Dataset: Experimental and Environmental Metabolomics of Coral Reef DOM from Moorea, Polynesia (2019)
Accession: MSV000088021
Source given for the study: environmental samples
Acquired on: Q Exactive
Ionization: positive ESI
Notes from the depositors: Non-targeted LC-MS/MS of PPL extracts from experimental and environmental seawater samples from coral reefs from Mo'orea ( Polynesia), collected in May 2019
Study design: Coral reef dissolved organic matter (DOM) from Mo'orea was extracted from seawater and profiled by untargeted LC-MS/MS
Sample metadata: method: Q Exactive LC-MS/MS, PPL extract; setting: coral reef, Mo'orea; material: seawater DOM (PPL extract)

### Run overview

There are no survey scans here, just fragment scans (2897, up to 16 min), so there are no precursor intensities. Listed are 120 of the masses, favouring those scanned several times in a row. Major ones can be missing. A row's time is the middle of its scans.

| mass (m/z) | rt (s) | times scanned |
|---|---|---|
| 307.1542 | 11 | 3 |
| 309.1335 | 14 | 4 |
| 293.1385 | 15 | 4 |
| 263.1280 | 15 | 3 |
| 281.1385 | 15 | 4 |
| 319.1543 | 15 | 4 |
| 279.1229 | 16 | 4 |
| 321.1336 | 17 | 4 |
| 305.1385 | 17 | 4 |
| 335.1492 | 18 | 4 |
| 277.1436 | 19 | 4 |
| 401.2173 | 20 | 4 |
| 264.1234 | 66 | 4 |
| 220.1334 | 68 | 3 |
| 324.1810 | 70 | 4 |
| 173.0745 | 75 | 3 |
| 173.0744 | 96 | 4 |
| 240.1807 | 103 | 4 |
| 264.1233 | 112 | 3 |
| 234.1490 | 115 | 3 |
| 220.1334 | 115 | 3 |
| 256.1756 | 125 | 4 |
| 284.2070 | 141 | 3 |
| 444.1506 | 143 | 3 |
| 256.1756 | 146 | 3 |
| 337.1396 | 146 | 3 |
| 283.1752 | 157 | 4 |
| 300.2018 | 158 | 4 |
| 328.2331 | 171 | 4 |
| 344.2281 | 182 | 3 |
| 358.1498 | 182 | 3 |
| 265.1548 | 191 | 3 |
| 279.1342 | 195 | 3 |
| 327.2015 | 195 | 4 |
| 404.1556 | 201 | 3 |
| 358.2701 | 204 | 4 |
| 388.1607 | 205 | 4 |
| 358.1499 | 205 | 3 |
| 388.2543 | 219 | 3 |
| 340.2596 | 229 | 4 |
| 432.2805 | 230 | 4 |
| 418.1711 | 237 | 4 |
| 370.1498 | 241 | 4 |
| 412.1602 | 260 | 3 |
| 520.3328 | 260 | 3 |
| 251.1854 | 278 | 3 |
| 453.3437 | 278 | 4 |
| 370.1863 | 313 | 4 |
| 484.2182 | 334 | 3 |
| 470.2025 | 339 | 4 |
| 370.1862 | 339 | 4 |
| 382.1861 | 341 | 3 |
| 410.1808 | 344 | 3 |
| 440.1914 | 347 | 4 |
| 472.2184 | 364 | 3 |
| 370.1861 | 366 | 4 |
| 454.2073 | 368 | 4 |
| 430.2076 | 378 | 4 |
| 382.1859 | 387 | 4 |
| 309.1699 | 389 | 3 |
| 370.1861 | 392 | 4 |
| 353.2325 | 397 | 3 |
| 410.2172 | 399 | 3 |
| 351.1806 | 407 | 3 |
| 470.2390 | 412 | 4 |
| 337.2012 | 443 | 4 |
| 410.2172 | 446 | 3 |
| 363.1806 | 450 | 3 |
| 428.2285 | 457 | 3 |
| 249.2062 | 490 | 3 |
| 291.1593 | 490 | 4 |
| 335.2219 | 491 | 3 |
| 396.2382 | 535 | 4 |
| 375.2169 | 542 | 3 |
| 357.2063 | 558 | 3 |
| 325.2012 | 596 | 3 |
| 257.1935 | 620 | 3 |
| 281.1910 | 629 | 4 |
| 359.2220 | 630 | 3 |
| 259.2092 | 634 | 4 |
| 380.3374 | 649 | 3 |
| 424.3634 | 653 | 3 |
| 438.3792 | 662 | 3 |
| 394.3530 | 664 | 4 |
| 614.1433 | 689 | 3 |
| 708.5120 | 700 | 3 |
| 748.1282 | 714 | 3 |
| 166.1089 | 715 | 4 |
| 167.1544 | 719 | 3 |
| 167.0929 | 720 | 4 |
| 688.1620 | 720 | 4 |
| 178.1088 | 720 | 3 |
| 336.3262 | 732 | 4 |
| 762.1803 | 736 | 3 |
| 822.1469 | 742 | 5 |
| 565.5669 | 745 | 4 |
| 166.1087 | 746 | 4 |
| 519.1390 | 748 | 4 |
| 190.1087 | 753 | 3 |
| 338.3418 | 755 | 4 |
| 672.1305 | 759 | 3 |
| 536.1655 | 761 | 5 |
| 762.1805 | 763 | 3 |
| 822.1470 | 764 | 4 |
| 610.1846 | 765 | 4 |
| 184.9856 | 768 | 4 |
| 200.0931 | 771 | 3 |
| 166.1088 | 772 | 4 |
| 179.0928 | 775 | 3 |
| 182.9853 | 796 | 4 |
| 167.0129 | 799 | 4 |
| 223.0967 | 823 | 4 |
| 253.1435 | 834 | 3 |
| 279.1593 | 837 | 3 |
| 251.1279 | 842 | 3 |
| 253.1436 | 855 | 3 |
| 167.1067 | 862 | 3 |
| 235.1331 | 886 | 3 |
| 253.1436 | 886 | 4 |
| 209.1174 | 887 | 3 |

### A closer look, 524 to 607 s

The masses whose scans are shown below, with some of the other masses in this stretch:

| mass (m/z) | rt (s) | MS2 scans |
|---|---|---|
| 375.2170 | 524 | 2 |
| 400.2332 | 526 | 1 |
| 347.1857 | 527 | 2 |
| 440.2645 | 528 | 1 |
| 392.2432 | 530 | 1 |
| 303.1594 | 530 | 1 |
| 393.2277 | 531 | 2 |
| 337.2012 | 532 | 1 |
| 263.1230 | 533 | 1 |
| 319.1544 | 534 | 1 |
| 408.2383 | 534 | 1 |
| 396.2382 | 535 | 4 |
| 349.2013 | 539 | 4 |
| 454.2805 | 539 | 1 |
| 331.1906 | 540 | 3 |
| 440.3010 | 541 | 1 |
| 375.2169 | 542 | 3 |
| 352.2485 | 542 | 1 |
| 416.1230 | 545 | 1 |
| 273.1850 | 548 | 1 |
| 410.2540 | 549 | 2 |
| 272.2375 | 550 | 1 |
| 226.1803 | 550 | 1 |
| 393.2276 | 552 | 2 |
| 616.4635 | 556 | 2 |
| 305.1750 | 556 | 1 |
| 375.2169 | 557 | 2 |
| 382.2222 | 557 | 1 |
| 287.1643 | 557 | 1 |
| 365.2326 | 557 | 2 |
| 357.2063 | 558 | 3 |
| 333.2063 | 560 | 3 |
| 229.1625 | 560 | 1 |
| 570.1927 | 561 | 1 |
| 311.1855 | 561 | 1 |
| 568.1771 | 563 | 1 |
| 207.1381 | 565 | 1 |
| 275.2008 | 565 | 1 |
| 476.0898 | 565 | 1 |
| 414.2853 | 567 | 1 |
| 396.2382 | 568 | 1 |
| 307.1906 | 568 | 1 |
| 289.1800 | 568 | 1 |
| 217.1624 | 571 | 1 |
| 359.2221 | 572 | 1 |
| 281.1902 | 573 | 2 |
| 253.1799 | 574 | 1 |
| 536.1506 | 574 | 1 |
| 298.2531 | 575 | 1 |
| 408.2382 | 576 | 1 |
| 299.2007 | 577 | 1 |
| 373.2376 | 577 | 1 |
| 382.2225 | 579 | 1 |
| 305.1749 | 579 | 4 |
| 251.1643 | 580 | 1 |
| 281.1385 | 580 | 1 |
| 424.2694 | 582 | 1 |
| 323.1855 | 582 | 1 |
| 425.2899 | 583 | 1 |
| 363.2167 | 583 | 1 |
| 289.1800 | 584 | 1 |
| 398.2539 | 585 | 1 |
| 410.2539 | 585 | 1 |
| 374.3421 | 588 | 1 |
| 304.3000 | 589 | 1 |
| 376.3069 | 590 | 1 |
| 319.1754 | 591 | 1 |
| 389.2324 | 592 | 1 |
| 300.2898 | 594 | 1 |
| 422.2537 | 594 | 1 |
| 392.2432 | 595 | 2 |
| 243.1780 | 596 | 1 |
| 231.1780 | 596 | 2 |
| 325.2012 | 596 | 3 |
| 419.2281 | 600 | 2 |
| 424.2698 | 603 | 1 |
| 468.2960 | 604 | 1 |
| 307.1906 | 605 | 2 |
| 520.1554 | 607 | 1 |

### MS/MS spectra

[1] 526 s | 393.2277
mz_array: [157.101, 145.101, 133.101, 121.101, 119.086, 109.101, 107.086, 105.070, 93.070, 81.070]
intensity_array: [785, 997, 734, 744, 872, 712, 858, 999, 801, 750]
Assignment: Composition C22H33O6+; not identified further.
Peak assignments: 81.070: C6H9+; 93.070: C7H9+; 105.070: C8H9+; 107.086: C8H11+; 109.101: C8H13+; 119.086: C9H11+; 121.101: C9H13+; 133.101: C10H13+; 157.101: C12H13+

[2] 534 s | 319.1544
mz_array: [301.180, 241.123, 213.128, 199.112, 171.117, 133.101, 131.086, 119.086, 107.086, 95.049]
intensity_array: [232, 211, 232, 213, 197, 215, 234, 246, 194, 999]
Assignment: Composition C18H23O5+; not identified further.
Peak assignments: 95.049: C6H7O+; 107.086: C8H11+; 119.086: C9H11+; 131.086: C10H11+; 133.101: C10H13+; 171.117: C13H15+; 199.112: C14H15O+; 213.128: C15H17O+; 241.123: C16H17O2+ (loss of C2H6O3)

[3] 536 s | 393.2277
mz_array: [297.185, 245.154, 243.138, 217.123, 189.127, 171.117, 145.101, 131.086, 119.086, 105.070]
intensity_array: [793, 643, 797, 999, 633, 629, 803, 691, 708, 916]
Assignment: Composition C22H33O6+; not identified further.
Peak assignments: 105.070: C8H9+; 119.086: C9H11+; 131.086: C10H11+; 171.117: C13H15+; 189.127: C13H17O+; 217.123: C14H17O2+; 243.138: C16H19O2+; 245.154: C16H21O2+; 297.185: C20H25O2+

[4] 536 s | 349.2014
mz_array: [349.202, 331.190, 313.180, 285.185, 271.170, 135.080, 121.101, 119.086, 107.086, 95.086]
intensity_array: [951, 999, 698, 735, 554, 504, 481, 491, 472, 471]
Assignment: Likely formula C20H28O5 ([M+H]+, ion C20H29O5+).
Peak assignments: 95.086: C7H11+; 107.086: C8H11+; 119.086: C9H11+; 121.101: C9H13+; 135.080: C9H11O+; 271.170: C18H23O2+ (loss of C2H6O3); 285.185: C19H25O2+ (loss of CH2O2 + H2O); 313.180: C20H25O3+ (loss of 2 H2O); 331.190: C20H27O4+ (loss of H2O); 349.202: precursor

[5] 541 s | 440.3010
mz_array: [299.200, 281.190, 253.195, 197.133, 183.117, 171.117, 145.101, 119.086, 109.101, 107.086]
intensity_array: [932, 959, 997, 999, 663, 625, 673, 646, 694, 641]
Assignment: Likely formula C24H38O6 ([M+NH4]+, ion C24H42NO6+).
Peak assignments: 107.086: C8H11+; 109.101: C8H13+; 119.086: C9H11+; 171.117: C13H15+; 183.117: C14H15+; 197.133: C15H17+

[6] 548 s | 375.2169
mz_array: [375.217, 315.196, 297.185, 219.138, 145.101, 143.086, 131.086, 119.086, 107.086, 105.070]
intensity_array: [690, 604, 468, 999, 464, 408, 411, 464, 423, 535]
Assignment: Composition C22H31O5+; not identified further.
Peak assignments: 105.070: C8H9+; 107.086: C8H11+; 119.086: C9H11+; 131.086: C10H11+; 143.086: C11H11+; 219.138: C14H19O2+; 297.185: C20H25O2+ (loss of C2H6O3); 315.196: C20H27O3+ (loss of C2H4O2); 375.217: precursor

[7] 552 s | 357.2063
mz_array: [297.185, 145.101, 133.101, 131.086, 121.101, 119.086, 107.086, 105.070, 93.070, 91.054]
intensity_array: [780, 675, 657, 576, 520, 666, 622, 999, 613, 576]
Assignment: Level 3: related to the [M+H-H2O]+ ion of Iloprost, CC#CCC(C)C(O)C=CC1C(O)CC2CC(=CCCCC(=O)O)CC21, with +O -H2 (+13.9793 Da). That gives C22H29O4+. The formula is firmer than the structure.
Peak assignments: 91.054: C7H7+; 93.070: C7H9+; 105.070: C8H9+; 107.086: C8H11+; 119.086: C9H11+; 121.101: C9H13+; 131.086: C10H11+; 133.101: C10H13+

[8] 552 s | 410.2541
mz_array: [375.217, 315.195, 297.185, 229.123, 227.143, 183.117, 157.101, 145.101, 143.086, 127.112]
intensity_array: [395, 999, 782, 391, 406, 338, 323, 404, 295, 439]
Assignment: Likely formula C22H32O6 ([M+NH4]+, ion C22H36NO6+).
Peak assignments: 127.112: C8H15O+; 143.086: C11H11+; 157.101: C12H13+; 183.117: C14H15+; 297.185: C20H25O2+; 315.195: C20H27O3+; 375.217: C22H31O5+ (loss of H2O + NH3)

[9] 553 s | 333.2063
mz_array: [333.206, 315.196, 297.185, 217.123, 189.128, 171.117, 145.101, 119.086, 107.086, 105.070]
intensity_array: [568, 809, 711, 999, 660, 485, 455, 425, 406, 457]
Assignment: Composition C20H29O4+; not identified further.
Peak assignments: 105.070: C8H9+; 107.086: C8H11+; 119.086: C9H11+; 171.117: C13H15+; 189.128: C13H17O+; 217.123: C14H17O2+; 297.185: C20H25O2+ (loss of 2 H2O); 315.196: C20H27O3+ (loss of H2O); 333.206: precursor

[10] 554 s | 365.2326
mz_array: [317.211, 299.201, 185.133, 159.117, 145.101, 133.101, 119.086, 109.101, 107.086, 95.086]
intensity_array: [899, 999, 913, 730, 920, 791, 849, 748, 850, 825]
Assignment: Composition C21H33O5+; not identified further.
Peak assignments: 95.086: C7H11+; 107.086: C8H11+; 109.101: C8H13+; 119.086: C9H11+; 133.101: C10H13+; 159.117: C12H15+; 185.133: C14H17+; 299.201: C20H27O2+; 317.211: C20H29O3+ (loss of CH4O2)

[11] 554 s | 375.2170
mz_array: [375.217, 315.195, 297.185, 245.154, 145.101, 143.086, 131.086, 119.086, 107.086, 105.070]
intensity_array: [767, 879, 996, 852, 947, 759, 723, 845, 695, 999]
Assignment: Composition C22H31O5+; not identified further.
Peak assignments: 105.070: C8H9+; 107.086: C8H11+; 119.086: C9H11+; 131.086: C10H11+; 143.086: C11H11+; 245.154: C16H21O2+; 297.185: C20H25O2+ (loss of C2H6O3); 315.195: C20H27O3+ (loss of C2H4O2); 375.217: precursor

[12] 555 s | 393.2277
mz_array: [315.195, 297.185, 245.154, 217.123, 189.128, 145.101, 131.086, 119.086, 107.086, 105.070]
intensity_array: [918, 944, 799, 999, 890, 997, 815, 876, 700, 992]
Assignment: Appears at about the same time as scan 8, and the two masses fit one molecule, C22H32O6, as [M+NH4]+ there and [M+H]+ here. The ion is then C22H33O6+.
Peak assignments: 105.070: C8H9+; 107.086: C8H11+; 119.086: C9H11+; 131.086: C10H11+; 189.128: C13H17O+; 217.123: C14H17O2+; 245.154: C16H21O2+; 297.185: C20H25O2+; 315.195: C20H27O3+ (loss of C2H6O3)

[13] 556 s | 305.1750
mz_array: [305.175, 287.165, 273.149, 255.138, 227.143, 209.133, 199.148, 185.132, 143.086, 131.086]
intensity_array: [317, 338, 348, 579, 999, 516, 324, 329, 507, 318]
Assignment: Composition C18H25O4+; not identified further.
Peak assignments: 131.086: C10H11+; 143.086: C11H11+; 185.132: C14H17+; 199.148: C15H19+; 209.133: C16H17+; 227.143: C16H19O+ (loss of C2H6O3); 255.138: C17H19O2+; 273.149: C17H21O3+ (loss of CH4O); 287.165: C18H23O3+ (loss of H2O); 305.175: precursor

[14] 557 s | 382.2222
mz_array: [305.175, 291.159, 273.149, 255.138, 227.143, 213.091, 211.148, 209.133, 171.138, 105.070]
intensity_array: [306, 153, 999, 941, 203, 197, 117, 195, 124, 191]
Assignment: Likely formula C20H28O6 ([M+NH4]+, ion C20H32NO6+).
Peak assignments: 105.070: C8H9+; 171.138: C10H19O2+; 209.133: C16H17+; 255.138: C17H19O2+; 273.149: C17H21O3+; 291.159: C17H23O4+ (loss of C3H9NO2); 305.175: C18H25O4+ (loss of C2H7NO2)

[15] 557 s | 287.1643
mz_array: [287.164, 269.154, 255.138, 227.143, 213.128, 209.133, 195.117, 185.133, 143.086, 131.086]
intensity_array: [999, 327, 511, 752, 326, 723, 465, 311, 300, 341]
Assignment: Composition C18H23O3+; not identified further.
Peak assignments: 131.086: C10H11+; 143.086: C11H11+; 185.133: C14H17+; 195.117: C15H15+ (loss of C3H8O3); 209.133: C16H17+ (loss of C2H6O3); 213.128: C15H17O+ (loss of C3H6O2); 227.143: C16H19O+ (loss of C2H4O2); 255.138: C17H19O2+ (loss of CH4O); 269.154: C18H21O2+ (loss of H2O); 287.164: precursor

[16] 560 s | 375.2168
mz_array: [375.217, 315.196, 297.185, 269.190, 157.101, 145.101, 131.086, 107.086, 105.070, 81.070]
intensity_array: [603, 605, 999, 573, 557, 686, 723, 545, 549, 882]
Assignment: Composition C22H31O5+; not identified further.
Peak assignments: 81.070: C6H9+; 105.070: C8H9+; 107.086: C8H11+; 131.086: C10H11+; 157.101: C12H13+; 269.190: C19H25O+; 297.185: C20H25O2+ (loss of C2H6O3); 315.196: C20H27O3+ (loss of C2H4O2); 375.217: precursor

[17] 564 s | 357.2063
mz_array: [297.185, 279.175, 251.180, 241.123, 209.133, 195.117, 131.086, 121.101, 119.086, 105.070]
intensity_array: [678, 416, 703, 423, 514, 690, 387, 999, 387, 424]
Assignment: Composition C22H29O4+; not identified further.
Peak assignments: 105.070: C8H9+; 119.086: C9H11+; 121.101: C9H13+; 131.086: C10H11+; 195.117: C15H15+; 209.133: C16H17+; 241.123: C16H17O2+; 251.180: C19H23+; 279.175: C20H23O+ (loss of C2H6O3); 297.185: C20H25O2+ (loss of C2H4O2)

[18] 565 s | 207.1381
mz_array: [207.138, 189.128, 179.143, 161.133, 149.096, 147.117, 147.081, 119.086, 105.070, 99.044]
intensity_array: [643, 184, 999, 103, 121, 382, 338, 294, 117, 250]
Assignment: Composition C13H19O2+; not identified further.
Peak assignments: 99.044: C5H7O2+; 105.070: C8H9+; 119.086: C9H11+ (loss of C4H8O2); 147.081: C10H11O+ (loss of C3H8O); 147.117: C11H15+ (loss of C2H4O2); 149.096: C10H13O+ (loss of C3H6O); 161.133: C12H17+ (loss of CH2O2); 179.143: C12H19O+ (loss of CO); 189.128: C13H17O+ (loss of H2O); 207.138: precursor

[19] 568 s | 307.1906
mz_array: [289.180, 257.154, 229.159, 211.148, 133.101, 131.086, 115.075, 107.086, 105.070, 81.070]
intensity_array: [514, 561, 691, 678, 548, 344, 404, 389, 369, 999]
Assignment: Composition C18H27O4+; not identified further.
Peak assignments: 81.070: C6H9+; 105.070: C8H9+; 107.086: C8H11+; 115.075: C6H11O2+; 131.086: C10H11+; 133.101: C10H13+; 211.148: C16H19+; 229.159: C16H21O+ (loss of C2H6O3); 257.154: C17H21O2+; 289.180: C18H25O3+ (loss of H2O)

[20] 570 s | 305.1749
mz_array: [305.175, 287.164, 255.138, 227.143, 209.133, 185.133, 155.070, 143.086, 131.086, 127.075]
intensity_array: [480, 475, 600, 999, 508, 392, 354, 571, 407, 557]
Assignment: Composition C18H25O4+; not identified further.
Peak assignments: 127.075: C7H11O2+; 131.086: C10H11+; 143.086: C11H11+; 155.070: C8H11O3+; 185.133: C14H17+; 209.133: C16H17+; 227.143: C16H19O+ (loss of C2H6O3); 255.138: C17H19O2+; 287.164: C18H23O3+ (loss of H2O); 305.175: precursor

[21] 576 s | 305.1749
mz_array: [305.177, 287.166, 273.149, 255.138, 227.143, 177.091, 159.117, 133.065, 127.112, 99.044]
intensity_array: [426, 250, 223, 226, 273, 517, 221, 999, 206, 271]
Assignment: Composition C18H25O4+; not identified further.
Peak assignments: 99.044: C5H7O2+; 127.112: C8H15O+; 133.065: C9H9O+; 159.117: C12H15+; 177.091: C11H13O2+; 227.143: C16H19O+ (loss of C2H6O3); 255.138: C17H19O2+; 273.149: C17H21O3+ (loss of CH4O); 305.177: precursor

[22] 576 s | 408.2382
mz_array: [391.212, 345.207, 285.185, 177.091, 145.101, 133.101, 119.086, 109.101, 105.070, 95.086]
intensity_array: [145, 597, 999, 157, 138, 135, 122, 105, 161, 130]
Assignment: Likely formula C22H30O6 ([M+NH4]+, ion C22H34NO6+).
Peak assignments: 95.086: C7H11+; 105.070: C8H9+; 109.101: C8H13+; 119.086: C9H11+; 133.101: C10H13+; 177.091: C11H13O2+; 285.185: C19H25O2+; 345.207: C21H29O4+ (loss of CH5NO2); 391.212: C22H31O6+ (loss of NH3)

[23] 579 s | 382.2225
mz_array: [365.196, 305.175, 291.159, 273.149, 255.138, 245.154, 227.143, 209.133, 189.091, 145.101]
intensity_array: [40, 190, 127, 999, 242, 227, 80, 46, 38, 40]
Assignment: Likely formula C20H28O6 ([M+NH4]+, ion C20H32NO6+).
Peak assignments: 209.133: C16H17+; 245.154: C16H21O2+; 255.138: C17H19O2+; 273.149: C17H21O3+; 291.159: C17H23O4+ (loss of C3H9NO2); 305.175: C18H25O4+ (loss of C2H7NO2); 365.196: C20H29O6+ (loss of NH3)

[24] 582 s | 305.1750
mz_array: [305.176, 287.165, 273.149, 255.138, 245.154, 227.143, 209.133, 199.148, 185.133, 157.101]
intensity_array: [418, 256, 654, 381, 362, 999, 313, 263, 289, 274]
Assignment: Composition C18H25O4+; not identified further.
Peak assignments: 157.101: C12H13+; 185.133: C14H17+; 199.148: C15H19+; 209.133: C16H17+; 227.143: C16H19O+ (loss of C2H6O3); 245.154: C16H21O2+ (loss of C2H4O2); 255.138: C17H19O2+; 273.149: C17H21O3+ (loss of CH4O); 287.165: C18H23O3+ (loss of H2O); 305.176: precursor

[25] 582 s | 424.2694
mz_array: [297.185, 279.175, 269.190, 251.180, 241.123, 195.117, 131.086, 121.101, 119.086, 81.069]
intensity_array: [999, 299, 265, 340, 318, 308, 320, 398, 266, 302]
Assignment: Likely formula C23H34O6 ([M+NH4]+, ion C23H38NO6+).
Peak assignments: 81.069: C6H9+; 119.086: C9H11+; 121.101: C9H13+; 131.086: C10H11+; 195.117: C15H15+; 279.175: C20H23O+; 297.185: C20H25O2+

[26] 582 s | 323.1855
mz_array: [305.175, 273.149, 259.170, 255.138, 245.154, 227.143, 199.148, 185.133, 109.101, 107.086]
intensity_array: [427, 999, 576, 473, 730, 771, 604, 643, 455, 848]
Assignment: Likely formula C18H26O5 ([M+H]+, ion C18H27O5+).
Peak assignments: 107.086: C8H11+; 109.101: C8H13+; 185.133: C14H17+; 199.148: C15H19+; 227.143: C16H19O+; 245.154: C16H21O2+ (loss of C2H6O3); 255.138: C17H19O2+; 259.170: C17H23O2+ (loss of CH2O2 + H2O); 273.149: C17H21O3+; 305.175: C18H25O4+ (loss of H2O)

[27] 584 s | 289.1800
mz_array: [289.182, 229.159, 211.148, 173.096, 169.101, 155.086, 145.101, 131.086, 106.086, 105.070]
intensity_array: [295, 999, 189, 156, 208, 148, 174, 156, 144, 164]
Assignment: Composition C18H25O3+; not identified further.
Peak assignments: 105.070: C8H9+; 131.086: C10H11+; 155.086: C12H11+; 169.101: C13H13+; 173.096: C12H13O+; 211.148: C16H19+ (loss of C2H6O3); 229.159: C16H21O+ (loss of C2H4O2); 289.182: precursor

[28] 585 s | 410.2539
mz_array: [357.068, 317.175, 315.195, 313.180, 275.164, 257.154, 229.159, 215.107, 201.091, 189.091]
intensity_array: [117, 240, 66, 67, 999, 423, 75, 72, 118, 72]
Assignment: Likely formula C22H32O6 ([M+NH4]+, ion C22H36NO6+).
Peak assignments: 189.091: C12H13O2+; 201.091: C13H13O2+; 215.107: C14H15O2+; 229.159: C16H21O+; 275.164: C17H23O3+; 313.180: C20H25O3+; 315.195: C20H27O3+; 317.175: C19H25O4+

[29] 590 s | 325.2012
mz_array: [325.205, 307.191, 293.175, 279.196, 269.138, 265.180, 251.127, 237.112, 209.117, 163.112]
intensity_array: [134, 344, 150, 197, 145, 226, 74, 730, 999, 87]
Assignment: Composition C18H29O5+; not identified further.
Peak assignments: 163.112: C11H15O+; 209.117: C12H17O3+; 237.112: C13H17O4+ (loss of C5H12O); 251.127: C14H19O4+ (loss of C4H10O); 265.180: C16H25O3+ (loss of C2H4O2); 269.138: C14H21O5+ (loss of C4H8); 279.196: C17H27O3+ (loss of CH2O2); 293.175: C17H25O4+ (loss of CH4O); 307.191: C18H27O4+ (loss of H2O); 325.205: precursor

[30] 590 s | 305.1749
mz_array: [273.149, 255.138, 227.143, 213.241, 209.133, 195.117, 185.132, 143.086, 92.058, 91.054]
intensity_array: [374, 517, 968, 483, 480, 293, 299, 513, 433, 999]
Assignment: Best ion formula, uncertain: C18H25O4+.
Peak assignments: 91.054: C7H7+; 143.086: C11H11+; 185.132: C14H17+; 195.117: C15H15+; 209.133: C16H17+; 227.143: C16H19O+ (loss of C2H6O3); 255.138: C17H19O2+; 273.149: C17H21O3+ (loss of CH4O)

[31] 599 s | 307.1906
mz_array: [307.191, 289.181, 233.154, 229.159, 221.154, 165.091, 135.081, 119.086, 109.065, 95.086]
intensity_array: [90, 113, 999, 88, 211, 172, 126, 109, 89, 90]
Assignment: Composition C18H27O4+; not identified further.
Peak assignments: 95.086: C7H11+; 109.065: C7H9O+; 119.086: C9H11+; 135.081: C9H11O+; 165.091: C10H13O2+; 221.154: C14H21O2+ (loss of C4H6O2); 229.159: C16H21O+ (loss of C2H6O3); 233.154: C15H21O2+ (loss of C3H6O2); 289.181: C18H25O3+ (loss of H2O); 307.191: precursor

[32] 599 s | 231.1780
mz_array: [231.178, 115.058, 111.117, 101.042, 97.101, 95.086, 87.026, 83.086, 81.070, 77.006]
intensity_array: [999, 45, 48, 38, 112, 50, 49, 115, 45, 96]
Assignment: Likely formula C13H26OS ([M+H]+, ion C13H27OS+).
Peak assignments: 77.006: C2H5OS+; 81.070: C6H9+; 83.086: C6H11+; 87.026: C4H7S+; 95.086: C7H11+; 97.101: C7H13+; 101.042: C5H9S+; 111.117: C8H15+; 115.058: C6H11S+; 231.178: precursor

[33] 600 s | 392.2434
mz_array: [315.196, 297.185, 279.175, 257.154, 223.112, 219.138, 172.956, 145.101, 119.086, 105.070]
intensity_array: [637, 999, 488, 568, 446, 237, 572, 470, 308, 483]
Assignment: Likely formula C22H30O5 ([M+NH4]+, ion C22H34NO5+).
Peak assignments: 105.070: C8H9+; 119.086: C9H11+; 219.138: C14H19O2+; 257.154: C17H21O2+; 279.175: C20H23O+; 297.185: C20H25O2+; 315.196: C20H27O3+ (loss of C2H7NO2)

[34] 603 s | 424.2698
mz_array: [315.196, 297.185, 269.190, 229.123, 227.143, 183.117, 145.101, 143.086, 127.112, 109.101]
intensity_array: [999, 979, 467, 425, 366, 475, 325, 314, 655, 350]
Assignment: Likely formula C23H34O6 ([M+NH4]+, ion C23H38NO6+).
Peak assignments: 109.101: C8H13+; 127.112: C8H15O+; 143.086: C11H11+; 183.117: C14H15+; 227.143: C16H19O+; 229.123: C15H17O2+; 297.185: C20H25O2+; 315.196: C20H27O3+

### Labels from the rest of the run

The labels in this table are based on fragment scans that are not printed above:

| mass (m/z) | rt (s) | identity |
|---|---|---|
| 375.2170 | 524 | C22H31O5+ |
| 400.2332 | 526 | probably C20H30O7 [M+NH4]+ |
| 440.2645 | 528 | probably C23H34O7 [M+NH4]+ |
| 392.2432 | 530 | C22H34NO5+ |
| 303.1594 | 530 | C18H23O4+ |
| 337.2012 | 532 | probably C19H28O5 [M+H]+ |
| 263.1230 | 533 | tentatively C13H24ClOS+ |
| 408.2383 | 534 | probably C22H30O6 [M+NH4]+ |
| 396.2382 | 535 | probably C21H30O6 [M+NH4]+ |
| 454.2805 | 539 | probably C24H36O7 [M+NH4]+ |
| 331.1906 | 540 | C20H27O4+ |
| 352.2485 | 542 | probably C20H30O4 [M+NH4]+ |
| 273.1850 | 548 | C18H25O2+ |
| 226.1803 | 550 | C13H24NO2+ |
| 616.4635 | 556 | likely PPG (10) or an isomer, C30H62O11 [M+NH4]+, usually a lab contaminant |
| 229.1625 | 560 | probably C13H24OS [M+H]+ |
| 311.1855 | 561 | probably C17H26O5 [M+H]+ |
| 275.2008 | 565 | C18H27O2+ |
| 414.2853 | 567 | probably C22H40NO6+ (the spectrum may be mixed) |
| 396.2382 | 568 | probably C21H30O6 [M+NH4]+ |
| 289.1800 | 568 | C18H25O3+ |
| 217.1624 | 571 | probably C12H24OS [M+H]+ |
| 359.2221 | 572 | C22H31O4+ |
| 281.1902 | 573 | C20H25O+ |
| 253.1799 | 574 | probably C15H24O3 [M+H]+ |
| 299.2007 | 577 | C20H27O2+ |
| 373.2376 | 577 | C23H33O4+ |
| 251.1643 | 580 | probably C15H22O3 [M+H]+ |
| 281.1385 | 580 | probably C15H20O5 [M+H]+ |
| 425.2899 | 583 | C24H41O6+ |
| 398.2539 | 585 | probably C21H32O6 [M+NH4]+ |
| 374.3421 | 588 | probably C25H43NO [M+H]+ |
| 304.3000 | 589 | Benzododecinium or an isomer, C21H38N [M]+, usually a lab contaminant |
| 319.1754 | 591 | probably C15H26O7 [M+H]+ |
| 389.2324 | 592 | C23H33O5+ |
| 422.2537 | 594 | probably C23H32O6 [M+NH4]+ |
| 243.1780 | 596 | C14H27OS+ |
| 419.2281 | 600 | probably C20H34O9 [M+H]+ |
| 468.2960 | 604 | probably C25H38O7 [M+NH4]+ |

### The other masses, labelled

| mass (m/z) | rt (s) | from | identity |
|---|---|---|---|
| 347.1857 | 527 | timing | probably [M+H-2H2O]+ of the molecule that gives 400.2332 (C20H30O7) |
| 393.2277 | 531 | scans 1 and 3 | C22H33O6+ |
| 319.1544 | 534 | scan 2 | C18H23O5+ |
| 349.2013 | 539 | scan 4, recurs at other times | probably C20H28O5 [M+H]+ (perhaps background, or a peak's tail) |
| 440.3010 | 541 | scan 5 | probably C24H38O6 [M+NH4]+ |
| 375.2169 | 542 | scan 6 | C22H31O5+ |
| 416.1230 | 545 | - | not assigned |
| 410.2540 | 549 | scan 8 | probably C22H32O6 [M+NH4]+ |
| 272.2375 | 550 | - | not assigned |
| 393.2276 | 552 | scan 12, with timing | probably [M+H]+ of the molecule that gives 410.2540 (C22H32O6) |
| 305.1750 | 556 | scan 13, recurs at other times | C18H25O4+ (perhaps background, or a peak's tail) |
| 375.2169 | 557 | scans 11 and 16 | C22H31O5+ |
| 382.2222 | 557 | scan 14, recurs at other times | probably C20H28O6 [M+NH4]+ (perhaps background, or a peak's tail) |
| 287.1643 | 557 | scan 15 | C18H23O3+ |
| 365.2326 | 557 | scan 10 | C21H33O5+ |
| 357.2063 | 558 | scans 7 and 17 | C22H29O4+ |
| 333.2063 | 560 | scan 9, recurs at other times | C20H29O4+ (perhaps background, or a peak's tail) |
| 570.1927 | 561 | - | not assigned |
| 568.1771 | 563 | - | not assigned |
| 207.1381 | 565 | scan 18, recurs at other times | C13H19O2+ (perhaps background, or a peak's tail) |
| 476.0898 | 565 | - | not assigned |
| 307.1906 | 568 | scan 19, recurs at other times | C18H27O4+ (perhaps background, or a peak's tail) |
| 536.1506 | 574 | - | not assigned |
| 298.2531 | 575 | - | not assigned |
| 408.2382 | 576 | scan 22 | probably C22H30O6 [M+NH4]+ |
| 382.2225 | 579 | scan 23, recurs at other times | probably C20H28O6 [M+NH4]+ (perhaps background, or a peak's tail) |
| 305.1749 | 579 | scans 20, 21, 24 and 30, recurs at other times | C18H25O4+ (perhaps background, or a peak's tail) |
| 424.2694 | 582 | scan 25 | probably C23H34O6 [M+NH4]+ |
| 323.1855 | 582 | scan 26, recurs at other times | probably C18H26O5 [M+H]+ (perhaps background, or a peak's tail) |
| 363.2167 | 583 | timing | probably [M+H-H2O]+ of the molecule that gives 398.2539 (C21H32O6) |
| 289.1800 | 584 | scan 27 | C18H25O3+ |
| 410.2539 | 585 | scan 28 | probably C22H32O6 [M+NH4]+ |
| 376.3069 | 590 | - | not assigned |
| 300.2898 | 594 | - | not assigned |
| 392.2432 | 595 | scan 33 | probably C22H30O5 [M+NH4]+ |
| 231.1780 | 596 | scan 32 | probably C13H26OS [M+H]+ |
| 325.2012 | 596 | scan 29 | C18H29O5+ |
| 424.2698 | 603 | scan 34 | probably C23H34O6 [M+NH4]+ |
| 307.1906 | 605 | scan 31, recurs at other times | C18H27O4+ (perhaps background, or a peak's tail) |
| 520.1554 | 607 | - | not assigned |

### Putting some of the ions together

- At 526 s, 2 masses probably come from one molecule, C20H30O7: 400.2332 [M+NH4]+ and 347.1857 [M+H-2H2O]+.
- At 549 s, 2 masses probably come from one molecule, C22H32O6: 410.2540 [M+NH4]+ and 393.2276 [M+H]+.
- At 585 s, 2 masses probably come from one molecule, C21H32O6: 398.2539 [M+NH4]+ and 363.2167 [M+H-H2O]+.